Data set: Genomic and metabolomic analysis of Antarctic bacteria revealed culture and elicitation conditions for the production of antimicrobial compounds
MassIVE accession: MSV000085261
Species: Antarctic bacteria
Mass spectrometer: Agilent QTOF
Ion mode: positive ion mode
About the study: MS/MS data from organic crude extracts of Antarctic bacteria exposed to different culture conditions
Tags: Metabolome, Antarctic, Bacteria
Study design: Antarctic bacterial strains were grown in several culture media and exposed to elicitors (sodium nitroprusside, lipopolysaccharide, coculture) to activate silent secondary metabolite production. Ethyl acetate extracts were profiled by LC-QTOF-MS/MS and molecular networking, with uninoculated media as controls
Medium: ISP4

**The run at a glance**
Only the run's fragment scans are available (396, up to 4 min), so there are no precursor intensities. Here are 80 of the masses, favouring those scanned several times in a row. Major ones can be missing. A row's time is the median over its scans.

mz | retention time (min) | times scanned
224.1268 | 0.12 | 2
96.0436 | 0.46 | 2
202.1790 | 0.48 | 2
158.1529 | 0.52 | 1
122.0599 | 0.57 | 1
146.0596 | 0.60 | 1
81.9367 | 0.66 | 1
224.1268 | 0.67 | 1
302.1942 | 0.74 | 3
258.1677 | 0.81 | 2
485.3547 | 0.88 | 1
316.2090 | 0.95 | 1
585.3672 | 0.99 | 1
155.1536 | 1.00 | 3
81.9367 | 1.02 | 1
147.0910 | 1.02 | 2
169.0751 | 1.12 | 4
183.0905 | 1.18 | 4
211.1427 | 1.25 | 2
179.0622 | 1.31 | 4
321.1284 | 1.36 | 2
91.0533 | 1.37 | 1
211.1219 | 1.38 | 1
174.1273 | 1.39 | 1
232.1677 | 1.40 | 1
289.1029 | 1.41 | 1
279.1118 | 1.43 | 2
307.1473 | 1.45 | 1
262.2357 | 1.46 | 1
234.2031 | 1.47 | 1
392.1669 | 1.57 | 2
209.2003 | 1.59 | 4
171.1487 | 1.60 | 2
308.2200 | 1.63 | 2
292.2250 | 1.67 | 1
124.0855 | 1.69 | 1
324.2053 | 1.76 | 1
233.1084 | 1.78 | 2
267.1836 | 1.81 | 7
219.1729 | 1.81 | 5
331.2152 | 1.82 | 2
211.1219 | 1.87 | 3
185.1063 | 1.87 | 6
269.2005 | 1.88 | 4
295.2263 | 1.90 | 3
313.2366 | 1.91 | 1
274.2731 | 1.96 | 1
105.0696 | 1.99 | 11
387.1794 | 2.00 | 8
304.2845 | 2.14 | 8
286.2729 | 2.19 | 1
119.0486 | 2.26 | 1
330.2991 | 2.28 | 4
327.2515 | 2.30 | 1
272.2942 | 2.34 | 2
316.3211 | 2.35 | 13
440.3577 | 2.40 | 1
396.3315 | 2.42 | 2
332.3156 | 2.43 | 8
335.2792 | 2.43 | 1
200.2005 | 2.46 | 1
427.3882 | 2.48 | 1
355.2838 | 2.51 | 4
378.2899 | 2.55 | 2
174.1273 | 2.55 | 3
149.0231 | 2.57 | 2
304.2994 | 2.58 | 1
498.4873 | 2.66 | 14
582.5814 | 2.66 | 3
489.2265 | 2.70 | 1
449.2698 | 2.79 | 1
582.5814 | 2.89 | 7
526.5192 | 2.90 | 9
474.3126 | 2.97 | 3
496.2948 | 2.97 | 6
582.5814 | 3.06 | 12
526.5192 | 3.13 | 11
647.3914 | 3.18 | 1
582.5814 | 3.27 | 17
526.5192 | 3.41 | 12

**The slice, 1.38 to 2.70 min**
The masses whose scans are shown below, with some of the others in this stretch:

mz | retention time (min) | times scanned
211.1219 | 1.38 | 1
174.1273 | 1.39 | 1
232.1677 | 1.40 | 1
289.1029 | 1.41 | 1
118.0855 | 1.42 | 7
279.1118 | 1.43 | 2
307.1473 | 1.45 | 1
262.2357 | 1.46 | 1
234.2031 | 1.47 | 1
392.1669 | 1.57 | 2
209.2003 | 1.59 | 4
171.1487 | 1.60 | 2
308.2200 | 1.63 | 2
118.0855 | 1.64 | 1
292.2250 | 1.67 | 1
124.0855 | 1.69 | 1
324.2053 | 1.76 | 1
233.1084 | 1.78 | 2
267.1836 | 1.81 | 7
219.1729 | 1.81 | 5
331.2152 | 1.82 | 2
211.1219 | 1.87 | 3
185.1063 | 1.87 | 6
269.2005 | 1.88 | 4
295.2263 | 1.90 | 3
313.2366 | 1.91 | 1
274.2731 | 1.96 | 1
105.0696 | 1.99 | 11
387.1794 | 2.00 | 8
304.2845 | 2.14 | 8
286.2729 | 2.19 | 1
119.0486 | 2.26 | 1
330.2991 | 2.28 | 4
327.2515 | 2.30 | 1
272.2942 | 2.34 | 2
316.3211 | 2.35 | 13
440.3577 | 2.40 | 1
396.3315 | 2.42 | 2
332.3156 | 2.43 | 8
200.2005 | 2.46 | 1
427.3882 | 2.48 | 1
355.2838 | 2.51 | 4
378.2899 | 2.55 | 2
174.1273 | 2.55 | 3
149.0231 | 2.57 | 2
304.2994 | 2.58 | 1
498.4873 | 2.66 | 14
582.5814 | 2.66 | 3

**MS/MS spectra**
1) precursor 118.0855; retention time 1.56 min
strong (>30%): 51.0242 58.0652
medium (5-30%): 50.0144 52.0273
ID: Ion formula C5H12NO2+; adduct and structure open. Confidence 0.96.
Annotated peaks: 51.0242: C4H3+ | 58.0652: C3H8N+ (loss of C2H4O2)

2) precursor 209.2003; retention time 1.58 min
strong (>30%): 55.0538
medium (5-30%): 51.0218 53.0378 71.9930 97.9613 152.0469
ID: Ion formula C13H25N2+; adduct and structure open. Confidence 0.98.
Annotated peaks: 51.0218: C4H3+ (loss of C9H22N2) | 53.0378: C4H5+ (loss of C9H20N2) | 55.0538: C4H7+ (loss of C9H18N2)
Structure candidates for C13H24N2 [M+H]+, most likely first: N,N'-dicyclohexylmethanimidamide, C(=NC1CCCCC1)NC1CCCCC1 (0.14) | other (0.86)

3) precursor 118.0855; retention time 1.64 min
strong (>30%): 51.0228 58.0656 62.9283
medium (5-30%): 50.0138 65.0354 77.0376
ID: Ion formula C5H12NO2+; adduct and structure open. Confidence 0.96.
Annotated peaks: 51.0228: C4H3+ | 58.0656: C3H8N+ (loss of C2H4O2)

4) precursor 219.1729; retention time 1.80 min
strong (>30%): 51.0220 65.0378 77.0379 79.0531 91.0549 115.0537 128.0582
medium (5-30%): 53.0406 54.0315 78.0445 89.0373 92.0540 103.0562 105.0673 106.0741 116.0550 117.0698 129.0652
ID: Ion formula C15H23O+; adduct and structure open. Confidence 0.99.
Annotated peaks: 51.0220: C4H3+ (loss of C11H20O) | 65.0378: C5H5+ (loss of C10H18O) | 77.0379: C6H5+ (loss of C9H18O) | 79.0531: C6H7+ (loss of C9H16O) | 89.0373: C7H5+ (loss of C8H18O) | 91.0549: C7H7+ (loss of C8H16O) | 115.0537: C9H7+ | 117.0698: C9H9+ (loss of C6H14O)

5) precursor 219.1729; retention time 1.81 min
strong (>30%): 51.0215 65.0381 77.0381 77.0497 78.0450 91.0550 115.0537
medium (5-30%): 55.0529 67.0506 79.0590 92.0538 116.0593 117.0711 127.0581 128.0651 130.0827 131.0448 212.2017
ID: Ion formula C15H23O+; adduct and structure open. Confidence 0.99.
Annotated peaks: 51.0215: C4H3+ (loss of C11H20O) | 55.0529: C4H7+ (loss of C11H16O) | 65.0381: C5H5+ (loss of C10H18O) | 77.0381: C6H5+ (loss of C9H18O) | 91.0550: C7H7+ (loss of C8H16O) | 115.0537: C9H7+ | 117.0711: C9H9+ (loss of C6H14O)

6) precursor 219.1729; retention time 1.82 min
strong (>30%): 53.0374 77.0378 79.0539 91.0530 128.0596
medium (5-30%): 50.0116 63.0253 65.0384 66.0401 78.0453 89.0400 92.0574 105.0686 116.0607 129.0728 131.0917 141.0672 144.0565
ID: Ion formula C15H23O+; adduct and structure open. Confidence 0.99.
Annotated peaks: 53.0374: C4H5+ (loss of C11H18O) | 65.0384: C5H5+ (loss of C10H18O) | 77.0378: C6H5+ (loss of C9H18O) | 79.0539: C6H7+ (loss of C9H16O) | 91.0530: C7H7+ (loss of C8H16O) | 105.0686: C8H9+ (loss of C7H14O)

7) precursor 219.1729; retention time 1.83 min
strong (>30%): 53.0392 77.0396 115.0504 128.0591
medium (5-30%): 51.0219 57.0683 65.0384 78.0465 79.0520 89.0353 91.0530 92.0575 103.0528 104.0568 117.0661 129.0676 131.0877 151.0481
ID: C15H23O+; most likely C15H22O as [M+H]+. No structure assigned. Confidence 0.90.
Annotated peaks: 51.0219: C4H3+ (loss of C11H20O) | 53.0392: C4H5+ (loss of C11H18O) | 57.0683: C4H9+ (loss of C11H14O) | 65.0384: C5H5+ (loss of C10H18O) | 77.0396: C6H5+ (loss of C9H18O) | 91.0530: C7H7+ (loss of C8H16O) | 103.0528: C8H7+ (loss of C7H16O)

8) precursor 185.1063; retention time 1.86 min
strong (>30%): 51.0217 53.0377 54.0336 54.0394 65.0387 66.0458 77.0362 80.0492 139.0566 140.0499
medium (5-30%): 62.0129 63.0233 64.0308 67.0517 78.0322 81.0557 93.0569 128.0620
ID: C12H13N2+; most likely C12H12N2 as [M+H]+. No structure assigned. Confidence 0.98.
Annotated peaks: 51.0217: C4H3+ (loss of C8H10N2) | 53.0377: C4H5+ (loss of C8H8N2) | 54.0336: C3H4N+ (loss of C9H9N) | 63.0233: C5H3+ (loss of C7H10N2) | 65.0387: C5H5+ (loss of C7H8N2) | 78.0322: C5H4N+ (loss of C7H9N) | 80.0492: C5H6N+ (loss of C7H7N) | 140.0499: C10H6N+ (loss of C2H7N)

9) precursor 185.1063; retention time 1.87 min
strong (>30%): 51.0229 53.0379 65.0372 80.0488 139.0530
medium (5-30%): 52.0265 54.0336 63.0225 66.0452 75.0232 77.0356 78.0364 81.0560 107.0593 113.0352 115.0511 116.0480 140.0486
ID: C12H13N2+; most likely C12H12N2 as [M+H]+. No structure assigned. Confidence 0.96.
Annotated peaks: 51.0229: C4H3+ (loss of C8H10N2) | 53.0379: C4H5+ (loss of C8H8N2) | 54.0336: C3H4N+ (loss of C9H9N) | 63.0225: C5H3+ (loss of C7H10N2) | 65.0372: C5H5+ (loss of C7H8N2) | 80.0488: C5H6N+ (loss of C7H7N) | 107.0593: C6H7N2+ (loss of C6H6) | 116.0480: C8H6N+ (loss of C4H7N) | 139.0530: C11H7+ (loss of CH6N2) | 140.0486: C10H6N+ (loss of C2H7N)

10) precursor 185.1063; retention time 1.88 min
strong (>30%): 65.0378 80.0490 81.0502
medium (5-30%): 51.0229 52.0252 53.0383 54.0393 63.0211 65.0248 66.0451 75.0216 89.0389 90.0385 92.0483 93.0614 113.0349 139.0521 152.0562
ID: C12H13N2+; most likely C12H12N2 as [M+H]+. No structure assigned. Confidence 0.97.
Annotated peaks: 51.0229: C4H3+ (loss of C8H10N2) | 53.0383: C4H5+ (loss of C8H8N2) | 63.0211: C5H3+ (loss of C7H10N2) | 65.0378: C5H5+ (loss of C7H8N2) | 80.0490: C5H6N+ (loss of C7H7N) | 89.0389: C7H5+ (loss of C5H8N2) | 92.0483: C6H6N+ (loss of C6H7N)

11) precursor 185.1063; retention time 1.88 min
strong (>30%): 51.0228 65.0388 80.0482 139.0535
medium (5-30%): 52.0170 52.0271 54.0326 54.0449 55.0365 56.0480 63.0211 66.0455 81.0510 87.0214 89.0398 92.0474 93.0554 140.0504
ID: C12H13N2+; most likely C12H12N2 as [M+H]+. No structure assigned. Confidence 0.95.
Annotated peaks: 51.0228: C4H3+ (loss of C8H10N2) | 52.0170: C3H2N+ (loss of C9H11N) | 54.0326: C3H4N+ (loss of C9H9N) | 56.0480: C3H6N+ (loss of C9H7N) | 63.0211: C5H3+ (loss of C7H10N2) | 65.0388: C5H5+ (loss of C7H8N2) | 80.0482: C5H6N+ (loss of C7H7N) | 89.0398: C7H5+ (loss of C5H8N2) | 139.0535: C11H7+ (loss of CH6N2) | 140.0504: C10H6N+ (loss of C2H7N)
Structure candidates for C12H12N2 [M+H]+, most likely first: N-Phenyl-1,4-benzenediamine, Nc1ccc(Nc2ccccc2)cc1 (0.13) | 2-N-phenylbenzene-1,2-diamine, Nc1ccccc1Nc1ccccc1 (0.07) | other (0.80)

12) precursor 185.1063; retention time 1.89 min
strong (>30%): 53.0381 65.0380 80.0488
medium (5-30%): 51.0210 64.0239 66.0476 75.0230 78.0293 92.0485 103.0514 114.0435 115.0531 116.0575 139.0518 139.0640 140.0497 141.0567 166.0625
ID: C12H13N2+; most likely C12H12N2 as [M+H]+. No structure assigned. Confidence 0.94.
Annotated peaks: 53.0381: C4H5+ (loss of C8H8N2) | 65.0380: C5H5+ (loss of C7H8N2) | 80.0488: C5H6N+ (loss of C7H7N) | 92.0485: C6H6N+ (loss of C6H7N) | 115.0531: C9H7+ (loss of C3H6N2) | 140.0497: C10H6N+ (loss of C2H7N)

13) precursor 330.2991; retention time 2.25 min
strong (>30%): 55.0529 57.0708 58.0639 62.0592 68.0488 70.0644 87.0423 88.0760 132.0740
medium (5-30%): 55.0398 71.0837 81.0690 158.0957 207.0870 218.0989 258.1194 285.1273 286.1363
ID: Ion formula C19H40NO3+; adduct and structure open. Confidence 0.96.
Annotated peaks: 55.0529: C4H7+ | 57.0708: C4H9+ | 58.0639: C3H8N+ | 62.0592: C2H8NO+ | 68.0488: C4H6N+ | 70.0644: C4H8N+ | 71.0837: C5H11+ | 81.0690: C6H9+ | 87.0423: C4H7O2+ | 88.0760: C4H10NO+

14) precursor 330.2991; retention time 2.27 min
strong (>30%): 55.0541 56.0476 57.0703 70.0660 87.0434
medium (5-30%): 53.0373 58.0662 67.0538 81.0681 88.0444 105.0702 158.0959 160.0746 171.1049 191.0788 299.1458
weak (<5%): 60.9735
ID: Ion formula C19H40NO3+; adduct and structure open. Confidence 1.00.
Annotated peaks: 53.0373: C4H5+ | 55.0541: C4H7+ | 57.0703: C4H9+ | 58.0662: C3H8N+ | 67.0538: C5H7+ | 70.0660: C4H8N+ | 81.0681: C6H9+ | 87.0434: C4H7O2+ | 105.0702: C8H9+

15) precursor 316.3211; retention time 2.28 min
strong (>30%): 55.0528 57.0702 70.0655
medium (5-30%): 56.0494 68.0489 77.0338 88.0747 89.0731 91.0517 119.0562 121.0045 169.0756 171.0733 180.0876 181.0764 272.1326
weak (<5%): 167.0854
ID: Ion formula C19H42NO2+; adduct and structure open. Confidence 0.92.
Annotated peaks: 55.0528: C4H7+ | 56.0494: C3H6N+ | 57.0702: C4H9+ | 68.0489: C4H6N+ | 70.0655: C4H8N+ | 88.0747: C4H10NO+
Structure candidates for C19H38O2 [M+NH4]+, most likely first: Isopropyl palmitate, CCCCCCCCCCCCCCCC(=O)OC(C)C (0.28) | Methyl stearate, CCCCCCCCCCCCCCCCCC(=O)OC (0.18) | other (0.54)

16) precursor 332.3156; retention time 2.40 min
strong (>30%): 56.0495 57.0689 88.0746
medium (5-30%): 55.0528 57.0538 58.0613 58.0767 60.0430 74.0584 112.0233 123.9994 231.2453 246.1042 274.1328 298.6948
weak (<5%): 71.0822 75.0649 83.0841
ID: Ion formula C19H42NO3+; adduct and structure open. Confidence 0.96.
Annotated peaks: 55.0528: C4H7+ | 56.0495: C3H6N+ | 57.0689: C4H9+ | 60.0430: C2H6NO+ | 74.0584: C3H8NO+ | 83.0841: C6H11+ | 88.0746: C4H10NO+
Structure candidates for C19H41NO3 [M+H]+, most likely first: CCCCCCCCCCCCCCC[N+]([O-])(CCO)CCO (in silico) (0.13) | 2-[3-dodecoxypropyl(2-hydroxyethyl)amino]ethanol, CCCCCCCCCCCCOCCCN(CCO)CCO (0.04) | CCCCCCCCCCCCCCOCN(CCO)CCO (in silico) (0.03) | other (0.80)

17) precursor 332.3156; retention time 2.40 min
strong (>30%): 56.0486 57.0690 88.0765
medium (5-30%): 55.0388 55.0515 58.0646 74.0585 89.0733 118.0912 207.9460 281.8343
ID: Ion formula C19H42NO3+; adduct and structure open. Confidence 0.96. Class: Organonitrogen compounds.
Annotated peaks: 56.0486: C3H6N+ | 57.0690: C4H9+ | 58.0646: C3H8N+ | 74.0585: C3H8NO+ | 88.0765: C4H10NO+
Structure candidates for C19H41NO3 [M+H]+, most likely first: CCCCCCCCCCCCCCC[N+]([O-])(CCO)CCO (in silico) (0.13) | 2-[3-dodecoxypropyl(2-hydroxyethyl)amino]ethanol, CCCCCCCCCCCCOCCCN(CCO)CCO (0.04) | CCCCCCCCCCCCCCOCN(CCO)CCO (in silico) (0.03) | other (0.80)

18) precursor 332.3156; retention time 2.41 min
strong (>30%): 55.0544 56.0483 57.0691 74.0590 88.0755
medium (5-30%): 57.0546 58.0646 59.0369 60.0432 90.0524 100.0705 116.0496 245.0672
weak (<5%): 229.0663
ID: Ion formula C19H42NO3+; adduct and structure open. Confidence 0.96. Class: Organonitrogen compounds.
Annotated peaks: 55.0544: C4H7+ | 56.0483: C3H6N+ | 57.0691: C4H9+ | 58.0646: C3H8N+ | 60.0432: C2H6NO+ | 74.0590: C3H8NO+ | 88.0755: C4H10NO+
Structure candidates for C19H41NO3 [M+H]+, most likely first: CCCCCCCCCCCCCCC[N+]([O-])(CCO)CCO (in silico) (0.13) | 2-[3-dodecoxypropyl(2-hydroxyethyl)amino]ethanol, CCCCCCCCCCCCOCCCN(CCO)CCO (0.04) | CCCCCCCCCCCCCCOCN(CCO)CCO (in silico) (0.03) | other (0.80)

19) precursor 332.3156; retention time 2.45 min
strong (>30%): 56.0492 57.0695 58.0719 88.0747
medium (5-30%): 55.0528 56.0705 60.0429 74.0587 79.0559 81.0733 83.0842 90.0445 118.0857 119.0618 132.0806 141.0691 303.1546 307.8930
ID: Ion formula C19H42NO3+; adduct and structure open. Confidence 0.96. Class: Organonitrogen compounds.
Annotated peaks: 55.0528: C4H7+ | 56.0492: C3H6N+ | 57.0695: C4H9+ | 60.0429: C2H6NO+ | 74.0587: C3H8NO+ | 83.0842: C6H11+ | 88.0747: C4H10NO+ | 118.0857: C5H12NO2+
Structure candidates for C19H41NO3 [M+H]+, most likely first: CCCCCCCCCCCCCCC[N+]([O-])(CCO)CCO (in silico) (0.13) | 2-[3-dodecoxypropyl(2-hydroxyethyl)amino]ethanol, CCCCCCCCCCCCOCCCN(CCO)CCO (0.04) | CCCCCCCCCCCCCCOCN(CCO)CCO (in silico) (0.03) | other (0.80)

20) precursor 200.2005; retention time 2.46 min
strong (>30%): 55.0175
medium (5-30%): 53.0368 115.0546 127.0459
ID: Ion formula C12H26NO+; adduct and structure open. Confidence 0.92.
Annotated peaks: 53.0368: C4H5+ | 55.0175: C3H3O+

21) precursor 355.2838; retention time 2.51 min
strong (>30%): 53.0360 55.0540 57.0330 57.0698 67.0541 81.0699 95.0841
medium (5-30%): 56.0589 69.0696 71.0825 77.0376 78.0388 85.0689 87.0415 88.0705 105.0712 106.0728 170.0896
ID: Ion formula C21H39O4+; adduct and structure open. Confidence 1.00.
Annotated peaks: 55.0540: C4H7+ | 57.0330: C3H5O+ | 57.0698: C4H9+ | 67.0541: C5H7+ | 69.0696: C5H9+ | 77.0376: C6H5+ | 81.0699: C6H9+ | 95.0841: C7H11+

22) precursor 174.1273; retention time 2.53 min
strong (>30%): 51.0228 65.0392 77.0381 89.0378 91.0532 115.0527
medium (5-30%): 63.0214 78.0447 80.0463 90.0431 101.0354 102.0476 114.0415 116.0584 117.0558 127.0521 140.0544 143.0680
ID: Ion formula C12H16N+; adduct and structure open. Confidence 1.00.
Annotated peaks: 51.0228: C4H3+ (loss of C8H13N) | 63.0214: C5H3+ (loss of C7H13N) | 65.0392: C5H5+ (loss of C7H11N) | 77.0381: C6H5+ (loss of C6H11N) | 89.0378: C7H5+ (loss of C5H11N) | 91.0532: C7H7+ (loss of C5H9N) | 115.0527: C9H7+ (loss of C3H9N)

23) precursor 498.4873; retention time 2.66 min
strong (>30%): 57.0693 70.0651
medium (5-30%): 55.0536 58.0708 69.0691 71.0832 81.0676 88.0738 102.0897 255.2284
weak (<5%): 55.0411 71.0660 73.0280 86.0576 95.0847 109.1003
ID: Ion formula C31H64NO3+; adduct and structure open. Confidence 0.93.
Annotated peaks: 55.0536: C4H7+ | 57.0693: C4H9+ | 69.0691: C5H9+ | 73.0280: C3H5O2+ | 95.0847: C7H11+ | 109.1003: C8H13+ | 255.2284: C16H31O2+

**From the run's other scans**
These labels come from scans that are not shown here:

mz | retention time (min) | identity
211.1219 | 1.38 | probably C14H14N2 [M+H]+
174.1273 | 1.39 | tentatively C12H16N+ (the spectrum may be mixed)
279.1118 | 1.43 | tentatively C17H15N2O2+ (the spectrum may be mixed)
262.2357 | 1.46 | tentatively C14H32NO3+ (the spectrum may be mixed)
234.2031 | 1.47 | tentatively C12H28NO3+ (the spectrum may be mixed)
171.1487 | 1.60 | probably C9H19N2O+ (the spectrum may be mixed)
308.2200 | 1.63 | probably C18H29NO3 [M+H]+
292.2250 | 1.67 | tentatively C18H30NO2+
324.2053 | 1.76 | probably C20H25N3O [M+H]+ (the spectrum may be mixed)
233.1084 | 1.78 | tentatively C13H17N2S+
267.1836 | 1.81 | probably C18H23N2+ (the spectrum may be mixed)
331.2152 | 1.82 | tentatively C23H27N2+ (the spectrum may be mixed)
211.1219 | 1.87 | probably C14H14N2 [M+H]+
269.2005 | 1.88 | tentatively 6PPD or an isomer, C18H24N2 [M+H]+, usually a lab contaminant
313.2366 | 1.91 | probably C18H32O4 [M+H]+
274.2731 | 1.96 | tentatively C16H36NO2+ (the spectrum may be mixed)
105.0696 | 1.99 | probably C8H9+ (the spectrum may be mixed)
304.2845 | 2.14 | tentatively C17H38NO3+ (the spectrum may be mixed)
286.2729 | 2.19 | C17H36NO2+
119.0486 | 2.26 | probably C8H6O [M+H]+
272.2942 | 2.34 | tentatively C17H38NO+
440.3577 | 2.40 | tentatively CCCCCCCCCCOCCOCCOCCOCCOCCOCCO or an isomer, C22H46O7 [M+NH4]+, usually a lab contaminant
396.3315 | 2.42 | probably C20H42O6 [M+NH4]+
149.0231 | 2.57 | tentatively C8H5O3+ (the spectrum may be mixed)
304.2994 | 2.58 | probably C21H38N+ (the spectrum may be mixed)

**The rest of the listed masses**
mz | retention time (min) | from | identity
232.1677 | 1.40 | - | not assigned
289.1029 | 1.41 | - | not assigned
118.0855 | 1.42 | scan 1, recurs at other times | C5H12NO2+ (perhaps background, or a peak's tail)
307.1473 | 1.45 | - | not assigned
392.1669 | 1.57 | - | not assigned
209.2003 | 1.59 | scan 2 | C13H25N2+
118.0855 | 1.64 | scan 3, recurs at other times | C5H12NO2+ (perhaps background, or a peak's tail)
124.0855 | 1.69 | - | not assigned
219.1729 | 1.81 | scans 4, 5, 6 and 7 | probably C15H22O [M+H]+
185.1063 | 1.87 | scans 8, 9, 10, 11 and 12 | probably C12H12N2 [M+H]+
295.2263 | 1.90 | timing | probably [M+H-H2O]+ of the molecule that gives 313.2366 (C18H32O4)
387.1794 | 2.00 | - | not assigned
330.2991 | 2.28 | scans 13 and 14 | C19H40NO3+
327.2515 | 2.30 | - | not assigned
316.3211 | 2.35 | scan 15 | C19H42NO2+
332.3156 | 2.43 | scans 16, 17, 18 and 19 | C19H42NO3+
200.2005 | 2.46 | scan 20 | C12H26NO+
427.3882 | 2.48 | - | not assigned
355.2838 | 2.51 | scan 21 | C21H39O4+
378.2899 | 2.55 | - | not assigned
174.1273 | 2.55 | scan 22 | C12H16N+
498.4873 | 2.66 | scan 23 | C31H64NO3+
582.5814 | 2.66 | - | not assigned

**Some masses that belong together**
- At 1.91 min, 2 masses probably come from one molecule, C18H32O4: 313.2366 [M+H]+ and 295.2263 [M+H-H2O]+.